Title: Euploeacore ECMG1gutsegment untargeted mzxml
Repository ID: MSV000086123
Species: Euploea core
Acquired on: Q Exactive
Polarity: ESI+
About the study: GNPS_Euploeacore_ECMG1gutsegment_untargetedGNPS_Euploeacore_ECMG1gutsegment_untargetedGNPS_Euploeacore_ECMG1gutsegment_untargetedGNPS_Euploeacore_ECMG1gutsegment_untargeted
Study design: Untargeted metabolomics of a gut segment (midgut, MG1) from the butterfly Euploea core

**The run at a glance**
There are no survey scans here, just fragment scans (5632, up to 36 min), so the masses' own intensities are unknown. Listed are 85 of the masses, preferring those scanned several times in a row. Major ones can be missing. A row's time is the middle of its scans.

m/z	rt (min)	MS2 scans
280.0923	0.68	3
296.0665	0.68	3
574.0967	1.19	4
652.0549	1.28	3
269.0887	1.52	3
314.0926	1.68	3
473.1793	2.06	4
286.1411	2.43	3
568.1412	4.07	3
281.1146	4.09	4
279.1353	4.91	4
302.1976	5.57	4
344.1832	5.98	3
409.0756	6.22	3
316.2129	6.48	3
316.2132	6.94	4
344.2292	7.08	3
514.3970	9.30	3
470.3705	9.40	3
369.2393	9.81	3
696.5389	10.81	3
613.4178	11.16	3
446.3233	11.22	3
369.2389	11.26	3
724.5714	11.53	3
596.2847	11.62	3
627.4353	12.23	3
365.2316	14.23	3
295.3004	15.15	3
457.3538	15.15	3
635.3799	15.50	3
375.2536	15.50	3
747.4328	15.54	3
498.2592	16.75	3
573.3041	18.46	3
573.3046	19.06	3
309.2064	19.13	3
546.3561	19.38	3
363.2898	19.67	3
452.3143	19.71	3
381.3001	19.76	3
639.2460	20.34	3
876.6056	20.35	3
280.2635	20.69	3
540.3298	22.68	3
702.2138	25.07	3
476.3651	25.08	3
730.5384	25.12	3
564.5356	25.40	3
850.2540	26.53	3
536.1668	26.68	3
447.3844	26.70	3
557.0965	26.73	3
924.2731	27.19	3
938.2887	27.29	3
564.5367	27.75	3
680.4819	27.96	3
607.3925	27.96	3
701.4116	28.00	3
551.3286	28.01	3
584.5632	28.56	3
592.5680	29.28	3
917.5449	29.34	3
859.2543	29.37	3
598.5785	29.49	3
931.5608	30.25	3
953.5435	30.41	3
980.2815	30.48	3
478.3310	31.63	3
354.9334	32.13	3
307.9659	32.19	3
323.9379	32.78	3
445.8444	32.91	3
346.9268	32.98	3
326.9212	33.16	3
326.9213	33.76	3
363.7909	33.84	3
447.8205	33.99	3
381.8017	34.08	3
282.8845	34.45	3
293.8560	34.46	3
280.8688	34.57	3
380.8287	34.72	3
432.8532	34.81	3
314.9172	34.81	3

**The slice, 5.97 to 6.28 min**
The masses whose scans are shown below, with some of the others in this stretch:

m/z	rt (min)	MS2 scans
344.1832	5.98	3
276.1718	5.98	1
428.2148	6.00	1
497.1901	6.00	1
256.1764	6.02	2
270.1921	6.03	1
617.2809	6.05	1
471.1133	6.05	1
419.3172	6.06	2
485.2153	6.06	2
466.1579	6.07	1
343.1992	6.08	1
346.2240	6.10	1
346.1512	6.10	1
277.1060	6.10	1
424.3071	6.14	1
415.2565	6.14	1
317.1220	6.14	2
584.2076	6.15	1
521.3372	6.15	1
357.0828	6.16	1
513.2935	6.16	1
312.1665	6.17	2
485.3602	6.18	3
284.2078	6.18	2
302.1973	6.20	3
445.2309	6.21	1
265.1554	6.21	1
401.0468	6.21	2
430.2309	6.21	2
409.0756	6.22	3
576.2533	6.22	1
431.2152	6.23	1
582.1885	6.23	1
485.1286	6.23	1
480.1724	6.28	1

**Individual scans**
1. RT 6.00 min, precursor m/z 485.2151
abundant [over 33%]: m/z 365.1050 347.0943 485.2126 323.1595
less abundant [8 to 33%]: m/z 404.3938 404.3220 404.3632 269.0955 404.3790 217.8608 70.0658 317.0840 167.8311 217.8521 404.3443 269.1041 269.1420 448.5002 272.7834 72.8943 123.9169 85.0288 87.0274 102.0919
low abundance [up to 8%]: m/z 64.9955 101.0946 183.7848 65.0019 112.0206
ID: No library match. No formula scored well. Small ions: 102.0919 C5H12NO+, 85.0288 C4H5O2+, 70.0658 C4H8N+.

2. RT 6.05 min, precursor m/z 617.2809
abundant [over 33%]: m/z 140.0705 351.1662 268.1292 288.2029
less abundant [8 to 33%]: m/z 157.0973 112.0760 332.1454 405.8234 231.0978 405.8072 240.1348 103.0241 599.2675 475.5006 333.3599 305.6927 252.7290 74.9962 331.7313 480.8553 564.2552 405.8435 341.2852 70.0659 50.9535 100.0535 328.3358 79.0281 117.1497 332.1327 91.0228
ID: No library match. No formula scored well. Small ions: 112.0760 C6H10NO+, 70.0659 C4H8N+.

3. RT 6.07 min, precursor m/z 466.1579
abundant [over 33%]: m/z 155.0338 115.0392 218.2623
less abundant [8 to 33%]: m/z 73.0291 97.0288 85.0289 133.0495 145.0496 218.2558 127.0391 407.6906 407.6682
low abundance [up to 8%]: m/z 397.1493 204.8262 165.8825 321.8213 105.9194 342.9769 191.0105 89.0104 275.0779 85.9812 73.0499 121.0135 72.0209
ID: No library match. No formula scored well. Small ions: 127.0391 C6H7O3+, 115.0392 C5H7O3+, 97.0288 C5H5O2+, 85.0289 C4H5O2+, 73.0291 C3H5O2+.

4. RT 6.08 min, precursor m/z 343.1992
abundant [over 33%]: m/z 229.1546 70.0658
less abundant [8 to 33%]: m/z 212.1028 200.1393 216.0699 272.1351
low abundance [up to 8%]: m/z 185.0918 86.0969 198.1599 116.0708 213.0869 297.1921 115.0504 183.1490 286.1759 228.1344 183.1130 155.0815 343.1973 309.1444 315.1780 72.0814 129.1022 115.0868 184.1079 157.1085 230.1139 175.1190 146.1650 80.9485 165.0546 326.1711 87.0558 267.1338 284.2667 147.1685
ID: C15H27N4O5+; most likely C15H26N4O5 as [M+H]+. No structure assigned. Likely class: Polypeptides.
Fragment ions:
- 343.1973: C15H27N4O5+ precursor
- 229.1546: C11H21N2O3+
- 213.0869: C9H13N2O4+
- 212.1028: C9H14N3O3+
- 200.1393: C9H18N3O2+
- 198.1599: C10H20N3O+
- 185.0918: C8H13N2O3+
- 116.0708: C5H10NO2+
- 86.0969: C5H12N+
- 70.0658: C4H8N+

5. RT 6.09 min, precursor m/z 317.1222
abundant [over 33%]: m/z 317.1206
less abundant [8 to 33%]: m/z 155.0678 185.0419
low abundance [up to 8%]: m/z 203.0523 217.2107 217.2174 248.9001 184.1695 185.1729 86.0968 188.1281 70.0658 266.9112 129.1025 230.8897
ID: C12H22NaO8+; most likely C12H22O8 as [M+Na]+. No structure assigned. Another ion of the same compound would help confirm this.
Fragment ions:
- 317.1206: C12H22NaO8+ precursor
- 203.0523: C6H12NaO6+
- 185.0419: C6H10NaO5+
- 155.0678: C6H12NaO3+

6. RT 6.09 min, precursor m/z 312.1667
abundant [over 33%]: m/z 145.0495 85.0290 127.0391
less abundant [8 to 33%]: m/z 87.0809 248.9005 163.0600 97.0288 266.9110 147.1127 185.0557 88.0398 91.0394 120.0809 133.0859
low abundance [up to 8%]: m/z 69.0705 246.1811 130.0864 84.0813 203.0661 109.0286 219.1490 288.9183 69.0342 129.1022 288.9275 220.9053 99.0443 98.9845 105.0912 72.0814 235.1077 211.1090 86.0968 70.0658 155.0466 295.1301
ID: Comes out with scan 5, and together they fit one molecule, C12H22O8, as [M+Na]+ there and [M+NH4]+ here. The ion is then C12H26NO8+.
Fragment ions:
- 163.0600: C6H11O5+
- 145.0495: C6H9O4+
- 133.0859: C6H13O3+
- 127.0391: C6H7O3+
- 109.0286: C6H5O2+
- 97.0288: C5H5O2+
- 91.0394: C3H7O3+
- 87.0809: C5H11O+
- 85.0290: C4H5O2+
- 69.0705: C5H9+
- 69.0342: C4H5O+

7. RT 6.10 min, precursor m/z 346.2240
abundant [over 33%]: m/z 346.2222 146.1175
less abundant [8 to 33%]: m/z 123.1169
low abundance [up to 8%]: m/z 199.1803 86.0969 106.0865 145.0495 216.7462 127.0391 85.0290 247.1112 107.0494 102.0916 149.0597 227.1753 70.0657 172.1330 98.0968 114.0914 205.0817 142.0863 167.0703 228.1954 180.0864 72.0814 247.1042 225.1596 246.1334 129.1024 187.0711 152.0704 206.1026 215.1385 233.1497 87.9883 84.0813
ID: C17H32NO6+; most likely C17H31NO6 as [M+H]+. No structure assigned.
Fragment ions:
- 346.2222: C17H32NO6+ precursor
- 172.1330: C9H18NO2+
- 149.0597: C9H9O2+
- 146.1175: C7H16NO2+
- 145.0495: C6H9O4+
- 127.0391: C6H7O3+
- 123.1169: C9H15+
- 107.0494: C7H7O+
- 106.0865: C4H12NO2+
- 102.0916: C5H12NO+
- 86.0969: C5H12N+
- 85.0290: C4H5O2+
- 70.0657: C4H8N+

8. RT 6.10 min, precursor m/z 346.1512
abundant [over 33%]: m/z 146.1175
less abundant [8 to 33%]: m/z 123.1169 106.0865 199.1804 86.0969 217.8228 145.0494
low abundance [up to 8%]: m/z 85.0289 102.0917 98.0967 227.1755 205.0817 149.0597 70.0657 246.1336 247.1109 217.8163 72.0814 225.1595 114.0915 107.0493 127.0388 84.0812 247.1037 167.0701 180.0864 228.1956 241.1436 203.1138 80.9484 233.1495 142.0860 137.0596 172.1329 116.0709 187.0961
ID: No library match. No formula scored well. Small ions: 123.1169 C9H15+, 106.0865 C4H12NO2+, 102.0917 C5H12NO+, 86.0969 C5H12N+, 85.0289 C4H5O2+.

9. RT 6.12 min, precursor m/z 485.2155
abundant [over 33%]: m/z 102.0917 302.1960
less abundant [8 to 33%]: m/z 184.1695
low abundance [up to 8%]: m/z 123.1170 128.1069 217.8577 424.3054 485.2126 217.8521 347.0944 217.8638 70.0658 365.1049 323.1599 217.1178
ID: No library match. No formula scored well. Small ions: 123.1170 C9H15+, 102.0917 C5H12NO+.

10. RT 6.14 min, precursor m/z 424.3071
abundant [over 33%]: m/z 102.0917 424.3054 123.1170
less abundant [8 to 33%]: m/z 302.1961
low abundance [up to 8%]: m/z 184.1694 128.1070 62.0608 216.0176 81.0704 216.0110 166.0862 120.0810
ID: C24H42NO5+; most likely C24H41NO5 as [M+H]+. No structure assigned.
Fragment ions:
- 424.3054: C24H42NO5+ precursor
- 302.1961: C15H28NO5+
- 184.1694: C11H22NO+
- 128.1070: C7H14NO+
- 123.1170: C9H15+
- 102.0917: C5H12NO+
- 62.0608: C2H8NO+

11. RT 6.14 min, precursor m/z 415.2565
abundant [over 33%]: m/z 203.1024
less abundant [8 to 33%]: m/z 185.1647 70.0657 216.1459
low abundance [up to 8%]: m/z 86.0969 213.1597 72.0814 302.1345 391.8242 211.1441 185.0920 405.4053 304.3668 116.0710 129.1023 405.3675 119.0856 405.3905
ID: C19H35N4O6+; most likely C19H34N4O6 as [M+H]+. No structure assigned. Likely class: Polypeptides.
Candidates for C19H34N4O6 [M+H]+, with the chance of each:
- CCC(C)C(N)C(=O)NC(C(=O)N1CCCC1C(=O)NC(CO)C(=O)O)C(C)C (in silico), p=16%
- CCC(C)C(NC(=O)C(N)C(C)C)C(=O)N1CCCC1C(=O)NC(CO)C(=O)O (in silico), p=4%
- none of these, p=80%
Fragment ions:
- 213.1597: C11H21N2O2+
- 203.1024: C8H15N2O4+
- 185.1647: C10H21N2O+
- 86.0969: C5H12N+
- 72.0814: C4H10N+
- 70.0657: C4H8N+

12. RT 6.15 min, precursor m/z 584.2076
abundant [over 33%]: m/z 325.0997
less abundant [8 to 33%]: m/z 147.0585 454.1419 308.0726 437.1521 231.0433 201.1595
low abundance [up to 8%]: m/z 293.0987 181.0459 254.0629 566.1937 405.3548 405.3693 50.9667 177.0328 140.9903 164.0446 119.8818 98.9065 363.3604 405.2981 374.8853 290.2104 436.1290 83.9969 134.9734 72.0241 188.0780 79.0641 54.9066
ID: Level 4: C28H28F3N7O2S | [M+H]+.
Fragment ions:
- 566.1937: C28H27F3N7OS+
- 454.1419: C24H22F2N3O2S+
- 201.1595: C10H21N2O2+
- 147.0585: C5H11N2OS+
- 140.9903: C2F3N2O2+

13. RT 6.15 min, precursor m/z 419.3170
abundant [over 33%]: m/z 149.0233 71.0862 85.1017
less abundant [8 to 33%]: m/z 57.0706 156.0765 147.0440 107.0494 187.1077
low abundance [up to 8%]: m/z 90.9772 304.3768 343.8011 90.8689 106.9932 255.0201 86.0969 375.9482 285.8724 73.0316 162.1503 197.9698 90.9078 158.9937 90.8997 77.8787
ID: C26H43O4+; most likely C26H42O4 as [M+H]+. No structure assigned.
Fragment ions:
- 149.0233: C8H5O3+
- 147.0440: C9H7O2+
- 107.0494: C7H7O+
- 85.1017: C6H13+
- 71.0862: C5H11+
- 57.0706: C4H9+

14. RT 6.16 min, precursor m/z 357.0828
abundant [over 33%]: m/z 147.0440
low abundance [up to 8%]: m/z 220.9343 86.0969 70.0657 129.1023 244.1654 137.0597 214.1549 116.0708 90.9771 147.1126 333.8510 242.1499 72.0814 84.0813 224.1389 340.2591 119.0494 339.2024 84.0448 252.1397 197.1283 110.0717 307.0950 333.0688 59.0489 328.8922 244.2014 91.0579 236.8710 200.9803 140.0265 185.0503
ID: Tentatively Coumaroyl + C6H9O8, O=C(C=Cc1ccc(O)cc1)OC(C(=O)O)C(O)C(O)C(O)C(=O)O (C15H16O10, [M+H]+). Another ion of the same compound would help confirm this.
Fragment ions:
- 147.0440: C9H7O2+

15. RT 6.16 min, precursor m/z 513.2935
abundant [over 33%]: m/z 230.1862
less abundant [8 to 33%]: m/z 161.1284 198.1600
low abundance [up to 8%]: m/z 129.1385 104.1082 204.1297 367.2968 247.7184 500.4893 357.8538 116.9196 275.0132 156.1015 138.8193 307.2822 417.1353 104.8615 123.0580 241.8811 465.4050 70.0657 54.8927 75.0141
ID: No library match. No formula scored well. Small ions: 129.1385 C7H17N2+, 70.0657 C4H8N+.

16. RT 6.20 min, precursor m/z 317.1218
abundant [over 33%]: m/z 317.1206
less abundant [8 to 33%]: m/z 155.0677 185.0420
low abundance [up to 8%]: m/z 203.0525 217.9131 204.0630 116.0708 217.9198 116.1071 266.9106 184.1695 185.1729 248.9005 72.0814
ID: C12H22NaO8+; most likely C12H22O8 as [M+Na]+. No structure assigned.
Fragment ions:
- 317.1206: C12H22NaO8+ precursor
- 203.0525: C6H12NaO6+
- 185.0420: C6H10NaO5+
- 155.0677: C6H12NaO3+

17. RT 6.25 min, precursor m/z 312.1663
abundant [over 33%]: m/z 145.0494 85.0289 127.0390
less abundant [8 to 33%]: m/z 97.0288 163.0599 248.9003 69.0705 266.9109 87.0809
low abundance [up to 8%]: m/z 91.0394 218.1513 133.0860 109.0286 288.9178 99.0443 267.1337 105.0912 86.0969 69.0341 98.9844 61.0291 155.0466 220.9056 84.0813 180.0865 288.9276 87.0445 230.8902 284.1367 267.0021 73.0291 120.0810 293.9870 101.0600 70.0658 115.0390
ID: Elutes with scan 5, and the two masses fit one molecule, C12H22O8, as [M+Na]+ there and [M+NH4]+ here. The ion is then C12H26NO8+.
Fragment ions:
- 163.0599: C6H11O5+
- 145.0494: C6H9O4+
- 133.0860: C6H13O3+
- 127.0390: C6H7O3+
- 97.0288: C5H5O2+
- 91.0394: C3H7O3+
- 87.0809: C5H11O+
- 85.0289: C4H5O2+
- 69.0705: C5H9+

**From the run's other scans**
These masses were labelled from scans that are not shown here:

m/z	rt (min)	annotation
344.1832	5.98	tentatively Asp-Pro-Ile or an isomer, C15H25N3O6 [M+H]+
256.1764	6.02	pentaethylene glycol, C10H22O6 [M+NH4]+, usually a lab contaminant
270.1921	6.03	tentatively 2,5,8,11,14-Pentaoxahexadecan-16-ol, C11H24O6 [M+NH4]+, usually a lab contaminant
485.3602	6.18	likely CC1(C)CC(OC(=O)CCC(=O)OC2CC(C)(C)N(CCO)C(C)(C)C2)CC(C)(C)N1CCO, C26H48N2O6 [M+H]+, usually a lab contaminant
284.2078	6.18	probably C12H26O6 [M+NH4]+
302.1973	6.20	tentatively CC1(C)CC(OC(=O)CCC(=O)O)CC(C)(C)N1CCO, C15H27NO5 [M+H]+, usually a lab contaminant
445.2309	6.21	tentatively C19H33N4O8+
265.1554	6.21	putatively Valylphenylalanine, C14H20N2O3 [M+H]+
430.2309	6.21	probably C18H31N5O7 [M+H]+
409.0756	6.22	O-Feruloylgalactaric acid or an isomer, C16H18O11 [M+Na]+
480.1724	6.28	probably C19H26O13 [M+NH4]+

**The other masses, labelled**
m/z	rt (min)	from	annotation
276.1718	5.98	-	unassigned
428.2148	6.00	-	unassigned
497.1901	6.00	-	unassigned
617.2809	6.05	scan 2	unassigned
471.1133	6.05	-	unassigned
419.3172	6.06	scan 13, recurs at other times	probably C26H42O4 [M+H]+ (perhaps background, or a peak's tail)
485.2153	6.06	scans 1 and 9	unassigned
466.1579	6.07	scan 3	unassigned
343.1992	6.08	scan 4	probably C15H26N4O5 [M+H]+
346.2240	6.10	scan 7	probably C17H31NO6 [M+H]+
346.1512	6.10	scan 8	unassigned
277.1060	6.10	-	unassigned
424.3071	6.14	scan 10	probably C24H41NO5 [M+H]+
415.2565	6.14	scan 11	probably C19H34N4O6 [M+H]+
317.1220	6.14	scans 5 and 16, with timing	probably [M+Na]+ of the molecule that gives 312.1665 (C12H22O8)
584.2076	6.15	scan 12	probably C28H28F3N7O2S [M+H]+
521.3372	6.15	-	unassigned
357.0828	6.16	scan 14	tentatively Coumaroyl + C6H9O8, C15H16O10 [M+H]+
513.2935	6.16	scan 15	unassigned
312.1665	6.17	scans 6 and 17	probably C12H22O8 [M+NH4]+
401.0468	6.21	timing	probably [M+2Na-H]+ of the molecule that gives 357.0828 (tentatively Coumaroyl + C6H9O8)
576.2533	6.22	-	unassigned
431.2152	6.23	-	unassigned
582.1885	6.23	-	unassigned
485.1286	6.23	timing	probably [M+Na]+ of the molecule that gives 480.1724 (C19H26O13)

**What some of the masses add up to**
- At 6.16 min, 2 masses probably come from one molecule, tentatively Coumaroyl + C6H9O8 (C15H16O10): 357.0828 [M+H]+ and 401.0468 [M+2Na-H]+.
- At 6.17 min, 2 masses probably come from one molecule, C12H22O8: 312.1665 [M+NH4]+ and 317.1220 [M+Na]+.
- At 6.28 min, 2 masses probably come from one molecule, C19H26O13: 480.1724 [M+NH4]+ and 485.1286 [M+Na]+.